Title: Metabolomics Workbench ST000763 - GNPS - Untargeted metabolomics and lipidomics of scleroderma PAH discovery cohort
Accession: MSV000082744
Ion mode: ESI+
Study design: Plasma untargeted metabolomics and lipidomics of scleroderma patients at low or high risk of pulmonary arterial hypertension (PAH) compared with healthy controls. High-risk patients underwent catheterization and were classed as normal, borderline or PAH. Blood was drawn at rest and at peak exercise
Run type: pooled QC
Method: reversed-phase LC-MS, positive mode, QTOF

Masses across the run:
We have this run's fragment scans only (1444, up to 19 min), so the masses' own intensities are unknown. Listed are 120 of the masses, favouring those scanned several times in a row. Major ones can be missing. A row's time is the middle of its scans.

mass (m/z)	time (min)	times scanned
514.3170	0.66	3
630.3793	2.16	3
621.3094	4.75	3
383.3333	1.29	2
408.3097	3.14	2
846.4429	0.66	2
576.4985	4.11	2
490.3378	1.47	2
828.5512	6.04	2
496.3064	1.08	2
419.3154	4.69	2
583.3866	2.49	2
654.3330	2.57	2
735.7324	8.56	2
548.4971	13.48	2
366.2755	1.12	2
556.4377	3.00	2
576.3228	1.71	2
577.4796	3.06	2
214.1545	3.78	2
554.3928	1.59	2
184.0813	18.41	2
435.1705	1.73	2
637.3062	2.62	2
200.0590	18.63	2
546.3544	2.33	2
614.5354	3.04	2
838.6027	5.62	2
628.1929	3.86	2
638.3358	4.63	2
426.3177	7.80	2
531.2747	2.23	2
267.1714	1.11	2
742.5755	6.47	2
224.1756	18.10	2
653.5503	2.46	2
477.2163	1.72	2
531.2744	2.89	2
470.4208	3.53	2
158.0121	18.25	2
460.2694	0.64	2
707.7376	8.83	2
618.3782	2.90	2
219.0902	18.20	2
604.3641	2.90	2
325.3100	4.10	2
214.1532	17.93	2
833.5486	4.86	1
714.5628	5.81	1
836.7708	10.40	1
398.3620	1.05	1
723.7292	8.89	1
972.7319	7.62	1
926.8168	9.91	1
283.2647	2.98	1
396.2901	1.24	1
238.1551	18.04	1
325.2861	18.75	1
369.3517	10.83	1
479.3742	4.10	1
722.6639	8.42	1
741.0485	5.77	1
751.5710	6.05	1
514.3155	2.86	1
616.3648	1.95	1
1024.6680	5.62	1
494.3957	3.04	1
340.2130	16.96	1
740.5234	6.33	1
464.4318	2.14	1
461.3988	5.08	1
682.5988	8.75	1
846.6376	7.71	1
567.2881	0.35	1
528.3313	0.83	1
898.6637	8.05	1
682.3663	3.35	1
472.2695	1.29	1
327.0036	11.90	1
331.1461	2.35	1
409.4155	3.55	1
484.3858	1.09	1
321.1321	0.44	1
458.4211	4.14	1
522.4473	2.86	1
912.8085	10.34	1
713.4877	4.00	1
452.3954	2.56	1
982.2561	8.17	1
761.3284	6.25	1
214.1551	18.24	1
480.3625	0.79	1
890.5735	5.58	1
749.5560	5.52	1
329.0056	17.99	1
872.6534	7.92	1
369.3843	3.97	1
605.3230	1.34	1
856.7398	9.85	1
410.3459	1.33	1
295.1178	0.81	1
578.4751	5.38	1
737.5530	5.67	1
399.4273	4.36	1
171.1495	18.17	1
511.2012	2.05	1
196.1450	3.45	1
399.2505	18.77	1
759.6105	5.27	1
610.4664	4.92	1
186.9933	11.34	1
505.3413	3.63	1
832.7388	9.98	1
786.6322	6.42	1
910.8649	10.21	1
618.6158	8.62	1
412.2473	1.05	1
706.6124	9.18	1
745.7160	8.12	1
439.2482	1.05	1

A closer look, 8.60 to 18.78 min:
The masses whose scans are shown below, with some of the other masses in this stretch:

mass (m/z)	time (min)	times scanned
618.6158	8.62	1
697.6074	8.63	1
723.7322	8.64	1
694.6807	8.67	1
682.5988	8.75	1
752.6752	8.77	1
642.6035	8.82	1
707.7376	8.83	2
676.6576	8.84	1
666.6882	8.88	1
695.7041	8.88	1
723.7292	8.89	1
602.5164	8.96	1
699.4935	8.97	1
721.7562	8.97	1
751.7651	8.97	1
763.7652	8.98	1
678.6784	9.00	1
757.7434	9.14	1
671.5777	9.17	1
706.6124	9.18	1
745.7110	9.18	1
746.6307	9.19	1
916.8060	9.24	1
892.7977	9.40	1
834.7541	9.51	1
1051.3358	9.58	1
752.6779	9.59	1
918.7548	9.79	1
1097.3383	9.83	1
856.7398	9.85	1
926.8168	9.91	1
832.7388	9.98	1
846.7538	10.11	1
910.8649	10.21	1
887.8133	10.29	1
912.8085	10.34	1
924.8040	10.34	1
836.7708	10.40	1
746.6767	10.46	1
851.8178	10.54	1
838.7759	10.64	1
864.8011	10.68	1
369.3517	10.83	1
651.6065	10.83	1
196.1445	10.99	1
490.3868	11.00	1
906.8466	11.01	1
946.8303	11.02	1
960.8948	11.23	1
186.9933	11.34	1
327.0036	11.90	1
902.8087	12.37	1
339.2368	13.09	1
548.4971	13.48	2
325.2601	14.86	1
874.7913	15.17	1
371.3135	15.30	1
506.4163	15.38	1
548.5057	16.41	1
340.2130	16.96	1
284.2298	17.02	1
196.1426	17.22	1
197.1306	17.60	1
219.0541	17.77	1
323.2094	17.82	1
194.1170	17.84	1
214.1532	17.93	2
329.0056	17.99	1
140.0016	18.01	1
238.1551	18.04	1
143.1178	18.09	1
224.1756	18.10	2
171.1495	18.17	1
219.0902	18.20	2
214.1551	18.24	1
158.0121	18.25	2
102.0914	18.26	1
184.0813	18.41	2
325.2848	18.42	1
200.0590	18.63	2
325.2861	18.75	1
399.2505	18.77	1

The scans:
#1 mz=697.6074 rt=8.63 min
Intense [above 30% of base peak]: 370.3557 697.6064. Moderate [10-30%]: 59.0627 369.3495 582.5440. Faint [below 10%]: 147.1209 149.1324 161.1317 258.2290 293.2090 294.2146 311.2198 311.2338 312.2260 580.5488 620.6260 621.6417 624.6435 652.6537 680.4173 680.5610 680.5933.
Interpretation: Ion formula C41H81N2O6+; adduct and structure open. This ion alone may not settle the call.
Fragment ions: 293.2090 C13H29N2O5+; 311.2338 C17H31N2O3+; 580.5488 C40H70NO+; 582.5440 C36H72NO4+ loss of C5H9NO2; 697.6064 C41H81N2O6+ precursor

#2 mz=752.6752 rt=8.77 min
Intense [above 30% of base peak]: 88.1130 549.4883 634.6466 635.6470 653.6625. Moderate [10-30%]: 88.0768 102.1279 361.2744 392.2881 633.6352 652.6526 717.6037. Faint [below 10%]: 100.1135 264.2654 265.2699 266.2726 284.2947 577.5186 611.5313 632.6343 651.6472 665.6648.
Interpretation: Ion formula probably C46H90NO6+. This scan alone may not settle the call.

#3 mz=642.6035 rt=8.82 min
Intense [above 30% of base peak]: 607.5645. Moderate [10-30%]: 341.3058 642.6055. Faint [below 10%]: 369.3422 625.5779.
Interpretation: Ion formula probably C39H80NO5+.
Fragment ions: 341.3058 C21H41O3+; 607.5645 C39H75O4+ loss of H2O + NH3; 642.6055 C39H80NO5+ precursor

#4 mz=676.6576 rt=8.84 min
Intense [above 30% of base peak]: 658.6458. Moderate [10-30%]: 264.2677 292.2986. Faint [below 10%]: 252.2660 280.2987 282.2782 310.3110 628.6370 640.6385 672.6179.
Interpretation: A weak lead: Cer 44:2;O2, C44H85NO3, [M+H]+.
Fragment ions: 264.2677 C18H34N+; 292.2986 C20H38N+; 640.6385 C44H82NO+ loss of 2 H2O; 658.6458 C44H84NO2+ loss of H2O

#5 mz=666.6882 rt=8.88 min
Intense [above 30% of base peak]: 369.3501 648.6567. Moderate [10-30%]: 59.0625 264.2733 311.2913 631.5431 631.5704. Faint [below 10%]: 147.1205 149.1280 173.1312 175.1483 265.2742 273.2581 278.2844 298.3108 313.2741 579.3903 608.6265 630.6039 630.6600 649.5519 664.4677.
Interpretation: Ranked ion formulas (unconfirmed): C47H88N+, score 0.09.

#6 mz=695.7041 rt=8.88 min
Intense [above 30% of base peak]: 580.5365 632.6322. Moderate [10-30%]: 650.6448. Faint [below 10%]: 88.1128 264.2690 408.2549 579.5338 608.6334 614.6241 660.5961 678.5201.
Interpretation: Ion formula probably C44H91N2O3+. Some main peaks are unassigned, so the spectrum may be mixed.

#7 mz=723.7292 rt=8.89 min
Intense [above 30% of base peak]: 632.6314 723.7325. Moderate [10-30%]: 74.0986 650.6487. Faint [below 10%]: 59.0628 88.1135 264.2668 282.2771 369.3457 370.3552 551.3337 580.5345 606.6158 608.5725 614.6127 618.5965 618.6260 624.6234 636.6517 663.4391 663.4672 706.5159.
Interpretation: Ranked ion formulas (unconfirmed): C46H95N2O3+, score 0.08.

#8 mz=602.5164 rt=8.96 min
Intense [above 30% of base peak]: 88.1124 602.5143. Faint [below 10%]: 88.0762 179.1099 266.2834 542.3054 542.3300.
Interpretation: Low-mass fragments fit 88.1124 C5H14N+, 88.0762 C4H10NO+. Ranked ion formulas (unconfirmed): C38H68NO4+, score 0.40.

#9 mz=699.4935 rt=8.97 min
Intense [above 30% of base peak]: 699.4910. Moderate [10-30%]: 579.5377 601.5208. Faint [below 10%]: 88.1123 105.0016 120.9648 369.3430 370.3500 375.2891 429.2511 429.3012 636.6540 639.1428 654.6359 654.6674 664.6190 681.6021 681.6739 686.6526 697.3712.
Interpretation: A weak lead: PA 34:0, C37H73O8P, [M+Na]+. This scan alone may not settle the call.
Fragment ions: 429.3012 C20H46O7P+; 601.5208 C37H70NaO4+ loss of H3PO4; 699.4910 C37H73NaO8P+ precursor

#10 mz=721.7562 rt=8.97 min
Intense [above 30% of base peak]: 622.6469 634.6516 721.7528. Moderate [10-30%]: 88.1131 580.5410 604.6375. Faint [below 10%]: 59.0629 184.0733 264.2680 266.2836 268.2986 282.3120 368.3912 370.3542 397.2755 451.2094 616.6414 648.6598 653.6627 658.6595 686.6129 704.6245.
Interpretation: Low-mass fragments fit 88.1131 C5H14N+. Ranked ion formulas (unconfirmed): C47H97N2O2+, score 0.32.

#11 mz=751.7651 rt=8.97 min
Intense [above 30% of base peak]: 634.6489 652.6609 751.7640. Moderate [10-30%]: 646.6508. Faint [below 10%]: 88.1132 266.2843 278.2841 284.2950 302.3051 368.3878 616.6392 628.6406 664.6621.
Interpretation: Low-mass fragments fit 88.1132 C5H14N+. Ranked ion formulas (unconfirmed): C48H99N2O3+, score 0.28.

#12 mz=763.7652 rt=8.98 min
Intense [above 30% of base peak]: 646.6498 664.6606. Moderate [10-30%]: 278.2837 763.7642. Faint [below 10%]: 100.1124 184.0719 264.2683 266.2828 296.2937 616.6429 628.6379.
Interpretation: Ion C49H99N2O3+, likely [M+NH4]+ of C49H95NO3; structure open.
Fragment ions: 278.2837 C19H36N+; 646.6498 C43H84NO2+ loss of C6H15NO; 664.6606 C43H86NO3+ loss of C6H13N; 763.7642 C49H99N2O3+ precursor

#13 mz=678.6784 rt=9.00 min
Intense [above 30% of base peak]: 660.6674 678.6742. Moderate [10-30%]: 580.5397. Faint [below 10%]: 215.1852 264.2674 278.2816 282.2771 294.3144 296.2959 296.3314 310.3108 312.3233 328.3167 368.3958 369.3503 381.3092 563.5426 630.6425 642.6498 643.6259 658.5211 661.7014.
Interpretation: A weak lead: Cer 44:1;O2, C44H87NO3, [M+H]+.
Fragment ions: 264.2674 C18H34N+; 296.3314 C20H42N+; 369.3503 C27H45+; 660.6674 C44H86NO2+ loss of H2O; 678.6742 C44H88NO3+ precursor

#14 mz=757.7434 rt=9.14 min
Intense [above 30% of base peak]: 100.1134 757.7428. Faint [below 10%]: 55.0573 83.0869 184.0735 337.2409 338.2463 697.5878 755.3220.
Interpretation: Low-mass fragments fit 100.1134 C6H14N+, 83.0869 C6H11+. Ranked ion formulas (unconfirmed): C46H97N2O5+, score 0.08.

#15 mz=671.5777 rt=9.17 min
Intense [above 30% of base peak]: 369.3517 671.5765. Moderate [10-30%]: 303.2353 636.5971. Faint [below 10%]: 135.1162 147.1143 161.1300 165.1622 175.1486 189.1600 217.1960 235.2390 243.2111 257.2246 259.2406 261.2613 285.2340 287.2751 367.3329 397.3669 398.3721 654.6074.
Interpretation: A weak lead: CE 20:5, C47H74O2, [M+H]+. This scan alone may not settle the call.
Fragment ions: 135.1162 C10H15+; 243.2111 C18H27+; 369.3517 C27H45+; 671.5765 C47H75O2+ precursor

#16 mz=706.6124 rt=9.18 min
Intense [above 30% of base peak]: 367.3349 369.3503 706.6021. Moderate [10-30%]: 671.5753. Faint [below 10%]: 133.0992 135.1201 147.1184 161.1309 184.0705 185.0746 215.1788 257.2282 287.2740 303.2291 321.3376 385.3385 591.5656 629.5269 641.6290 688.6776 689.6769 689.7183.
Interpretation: Lipid CE 20:4;O (C47H76O3, [M+NH4]+); chains and positions are not fixed.
Fragment ions: 367.3349 C27H43+; 369.3503 C27H45+; 629.5269 C44H69O2+; 671.5753 C47H75O2+ loss of H2O + NH3

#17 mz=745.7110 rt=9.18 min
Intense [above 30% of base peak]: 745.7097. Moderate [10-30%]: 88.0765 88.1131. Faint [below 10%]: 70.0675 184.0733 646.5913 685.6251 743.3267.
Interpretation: Low-mass fragments fit 88.1131 C5H14N+, 88.0765 C4H10NO+.

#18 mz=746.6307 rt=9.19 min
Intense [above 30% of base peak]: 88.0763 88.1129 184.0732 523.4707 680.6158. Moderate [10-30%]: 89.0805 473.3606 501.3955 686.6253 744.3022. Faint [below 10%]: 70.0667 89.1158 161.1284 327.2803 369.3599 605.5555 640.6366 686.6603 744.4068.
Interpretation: Low-mass fragments fit 88.1129 C5H14N+, 88.0763 C4H10NO+. Ranked ion formulas (unconfirmed): C46H84NO6+, score 0.48.

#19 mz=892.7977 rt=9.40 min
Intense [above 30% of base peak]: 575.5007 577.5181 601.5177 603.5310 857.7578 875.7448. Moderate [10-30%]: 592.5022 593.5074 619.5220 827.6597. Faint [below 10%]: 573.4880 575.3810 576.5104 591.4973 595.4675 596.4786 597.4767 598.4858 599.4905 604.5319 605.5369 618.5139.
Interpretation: Ion C55H106NO7+, likely [M+NH4]+ of C55H102O7; structure open.
Fragment ions: 575.5007 C37H67O4+; 577.5181 C37H69O4+; 591.4973 C37H67O5+; 597.4767 C35H65O7+; 599.4905 C35H67O7+; 603.5310 C39H71O4+; 857.7578 C55H101O6+ loss of H2O + NH3

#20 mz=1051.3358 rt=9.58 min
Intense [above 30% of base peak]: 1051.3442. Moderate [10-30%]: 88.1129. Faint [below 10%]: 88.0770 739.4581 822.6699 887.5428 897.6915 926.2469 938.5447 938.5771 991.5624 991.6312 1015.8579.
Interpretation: Low-mass fragments fit 88.1129 C5H14N+, 88.0770 C4H10NO+.

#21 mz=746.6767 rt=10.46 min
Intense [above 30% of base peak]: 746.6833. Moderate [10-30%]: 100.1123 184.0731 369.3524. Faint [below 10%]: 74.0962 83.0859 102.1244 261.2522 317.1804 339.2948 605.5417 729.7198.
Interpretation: Level 4: C51H88NO2+.
Fragment ions: 74.0962 C4H12N+; 100.1123 C6H14N+; 369.3524 C27H45+; 746.6833 C51H88NO2+ precursor

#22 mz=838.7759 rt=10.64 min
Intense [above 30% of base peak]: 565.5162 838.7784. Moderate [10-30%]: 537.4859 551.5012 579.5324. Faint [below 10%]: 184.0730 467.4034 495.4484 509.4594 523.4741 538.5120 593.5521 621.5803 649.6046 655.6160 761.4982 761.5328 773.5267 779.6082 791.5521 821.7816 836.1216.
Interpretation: Ion formula probably C52H102NO6+.

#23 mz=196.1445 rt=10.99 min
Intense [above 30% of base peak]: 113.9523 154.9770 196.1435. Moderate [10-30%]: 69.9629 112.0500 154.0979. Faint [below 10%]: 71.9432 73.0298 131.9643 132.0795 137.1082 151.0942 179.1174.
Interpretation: Ion formula probably C10H18N3O+. This ion alone may not settle the call. Some main peaks are unassigned, so the spectrum may be mixed.

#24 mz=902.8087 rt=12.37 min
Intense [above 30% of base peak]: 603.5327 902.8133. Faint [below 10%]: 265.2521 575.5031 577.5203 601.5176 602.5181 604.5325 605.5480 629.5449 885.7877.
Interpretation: Ion formula probably C57H108NO6+.
Fragment ions: 601.5176 C39H69O4+; 603.5327 C39H71O4+; 605.5480 C39H73O4+; 885.7877 C57H105O6+ loss of NH3; 902.8133 C57H108NO6+ precursor

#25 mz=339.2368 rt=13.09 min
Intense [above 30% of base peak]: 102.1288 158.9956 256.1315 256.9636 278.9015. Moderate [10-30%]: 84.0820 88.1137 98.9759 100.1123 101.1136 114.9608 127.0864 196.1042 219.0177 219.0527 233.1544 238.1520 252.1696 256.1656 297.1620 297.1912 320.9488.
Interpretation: Losses from the precursor: C3H6 to 297.1912. Low-mass fragments fit 102.1288 C6H16N+, 100.1123 C6H14N+, 84.0820 C5H10N+.

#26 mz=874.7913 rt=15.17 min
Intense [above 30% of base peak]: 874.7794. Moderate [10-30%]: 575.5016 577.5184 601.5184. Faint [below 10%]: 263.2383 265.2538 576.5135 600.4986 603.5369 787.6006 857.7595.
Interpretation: Ion C55H104NO6+, likely [M+NH4]+ of C55H100O6; structure open.
Fragment ions: 575.5016 C37H67O4+; 577.5184 C37H69O4+; 601.5184 C39H69O4+; 603.5369 C39H71O4+; 857.7595 C55H101O6+ loss of NH3; 874.7794 C55H104NO6+ precursor

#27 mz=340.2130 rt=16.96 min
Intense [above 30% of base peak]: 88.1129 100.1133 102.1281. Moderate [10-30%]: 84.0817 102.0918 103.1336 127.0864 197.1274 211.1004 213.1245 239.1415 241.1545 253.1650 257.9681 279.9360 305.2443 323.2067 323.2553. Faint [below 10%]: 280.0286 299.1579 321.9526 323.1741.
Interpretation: Low-mass fragments fit 102.1281 C6H16N+, 100.1133 C6H14N+, 88.1129 C5H14N+, 84.0817 C5H10N+.

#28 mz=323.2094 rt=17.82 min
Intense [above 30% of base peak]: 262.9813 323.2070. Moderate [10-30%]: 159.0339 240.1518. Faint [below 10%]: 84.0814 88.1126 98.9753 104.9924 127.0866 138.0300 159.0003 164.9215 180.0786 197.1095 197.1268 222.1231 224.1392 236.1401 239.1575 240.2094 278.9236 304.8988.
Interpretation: Low-mass fragments fit 88.1126 C5H14N+, 84.0814 C5H10N+.

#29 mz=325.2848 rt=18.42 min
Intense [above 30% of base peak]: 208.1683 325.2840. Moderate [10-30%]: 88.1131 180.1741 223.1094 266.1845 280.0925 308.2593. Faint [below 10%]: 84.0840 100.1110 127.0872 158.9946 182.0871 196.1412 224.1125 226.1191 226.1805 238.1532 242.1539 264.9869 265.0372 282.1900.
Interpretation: Ion formula C19H37N2O2+; adduct and structure open.
Fragment ions: 88.1131 C5H14N+; 100.1110 C6H14N+; 127.0872 C6H11N2O+ loss of C13H26O; 180.1741 C12H22N+ loss of C7H15NO2; 208.1683 C13H22NO+ loss of C6H15NO; 226.1805 C13H24NO2+ loss of C6H13N; 308.2593 C19H34NO2+ loss of NH3; 325.2840 C19H37N2O2+ precursor

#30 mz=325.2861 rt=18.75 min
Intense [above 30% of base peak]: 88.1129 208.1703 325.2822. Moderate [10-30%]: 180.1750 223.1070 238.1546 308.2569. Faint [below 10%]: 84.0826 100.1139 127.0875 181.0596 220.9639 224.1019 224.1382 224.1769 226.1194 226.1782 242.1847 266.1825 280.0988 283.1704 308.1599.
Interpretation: Ranked ion formulas (unconfirmed): C19H37N2O2+, score 0.84. The first would be C19H36N2O2 as [M+H]+. Assuming C19H37N2O2+: assigned ions: 308.2569 C19H34NO2+, 208.1703 C13H22NO+, 180.1750 C12H22N+, 127.0875 C6H11N2O+, 88.1129 C5H14N+.

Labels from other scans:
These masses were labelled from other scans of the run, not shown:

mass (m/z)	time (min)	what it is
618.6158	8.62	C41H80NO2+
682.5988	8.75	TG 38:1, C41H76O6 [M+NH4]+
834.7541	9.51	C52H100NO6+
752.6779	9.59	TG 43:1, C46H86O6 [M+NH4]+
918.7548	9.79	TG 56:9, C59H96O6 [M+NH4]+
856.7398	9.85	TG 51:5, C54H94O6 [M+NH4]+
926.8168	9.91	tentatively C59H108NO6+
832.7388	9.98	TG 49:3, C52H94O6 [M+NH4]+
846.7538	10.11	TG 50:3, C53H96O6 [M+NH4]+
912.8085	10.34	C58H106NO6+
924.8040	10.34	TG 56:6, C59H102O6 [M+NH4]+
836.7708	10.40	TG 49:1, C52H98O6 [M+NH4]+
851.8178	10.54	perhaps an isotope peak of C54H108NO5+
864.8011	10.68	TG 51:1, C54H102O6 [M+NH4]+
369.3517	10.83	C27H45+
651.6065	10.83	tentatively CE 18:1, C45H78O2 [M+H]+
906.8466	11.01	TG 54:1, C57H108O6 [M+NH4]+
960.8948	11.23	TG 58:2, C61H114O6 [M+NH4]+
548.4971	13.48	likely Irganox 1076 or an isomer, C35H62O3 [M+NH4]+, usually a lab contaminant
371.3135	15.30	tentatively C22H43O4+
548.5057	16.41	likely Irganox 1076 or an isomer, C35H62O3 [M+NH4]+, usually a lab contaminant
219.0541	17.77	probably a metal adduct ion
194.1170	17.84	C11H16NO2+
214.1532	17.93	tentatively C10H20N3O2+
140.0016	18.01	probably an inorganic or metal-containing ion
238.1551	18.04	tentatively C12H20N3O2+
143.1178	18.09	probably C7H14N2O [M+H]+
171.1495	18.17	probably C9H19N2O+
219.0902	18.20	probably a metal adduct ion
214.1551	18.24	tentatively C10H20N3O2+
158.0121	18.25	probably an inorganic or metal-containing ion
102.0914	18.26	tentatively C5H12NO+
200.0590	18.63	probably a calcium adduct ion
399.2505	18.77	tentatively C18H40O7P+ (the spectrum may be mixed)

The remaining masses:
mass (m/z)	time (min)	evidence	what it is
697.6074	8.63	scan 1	probably C41H81N2O6+
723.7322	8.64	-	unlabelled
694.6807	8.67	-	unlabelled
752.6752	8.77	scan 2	tentatively C46H90NO6+
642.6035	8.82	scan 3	tentatively C39H80NO5+
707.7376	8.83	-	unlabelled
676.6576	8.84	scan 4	tentatively Cer 44:2;O2, C44H85NO3 [M+H]+
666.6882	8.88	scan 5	unlabelled
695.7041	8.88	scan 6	tentatively C44H91N2O3+ (the spectrum may be mixed)
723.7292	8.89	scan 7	unlabelled
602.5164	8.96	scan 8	unlabelled
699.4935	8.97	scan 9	tentatively PA 34:0, C37H73O8P [M+Na]+
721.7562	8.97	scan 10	unlabelled
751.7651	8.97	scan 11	unlabelled
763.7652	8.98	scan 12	probably C49H95NO3 [M+NH4]+
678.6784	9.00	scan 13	tentatively Cer 44:1;O2, C44H87NO3 [M+H]+
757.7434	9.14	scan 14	unlabelled
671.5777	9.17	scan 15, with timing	tentatively CE 20:5, C47H74O2 [M+H]+, though it may just be [M+H-H2O]+ of the molecule that gives 706.6124 (CE 20:4;O)
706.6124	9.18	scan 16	CE 20:4;O, C47H76O3 [M+NH4]+
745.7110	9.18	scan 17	unlabelled
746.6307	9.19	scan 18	unlabelled
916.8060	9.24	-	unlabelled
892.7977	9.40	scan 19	probably C55H102O7 [M+NH4]+
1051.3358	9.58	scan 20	unlabelled
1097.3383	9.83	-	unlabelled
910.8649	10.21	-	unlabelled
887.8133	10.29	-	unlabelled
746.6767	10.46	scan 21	C51H88NO2+
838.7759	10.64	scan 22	perhaps an isotope peak of C52H102NO6+
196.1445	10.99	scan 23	tentatively C10H18N3O+ (the spectrum may be mixed)
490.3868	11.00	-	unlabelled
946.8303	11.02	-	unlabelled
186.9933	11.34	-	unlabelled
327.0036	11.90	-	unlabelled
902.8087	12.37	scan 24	tentatively C57H108NO6+
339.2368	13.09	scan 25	unlabelled
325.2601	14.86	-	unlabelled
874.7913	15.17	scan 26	probably C55H100O6 [M+NH4]+
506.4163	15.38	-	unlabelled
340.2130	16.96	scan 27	unlabelled
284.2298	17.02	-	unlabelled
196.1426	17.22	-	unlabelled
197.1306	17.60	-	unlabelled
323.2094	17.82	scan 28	unlabelled
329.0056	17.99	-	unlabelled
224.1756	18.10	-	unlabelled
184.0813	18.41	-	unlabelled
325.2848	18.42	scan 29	C19H37N2O2+
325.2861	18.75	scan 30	unlabelled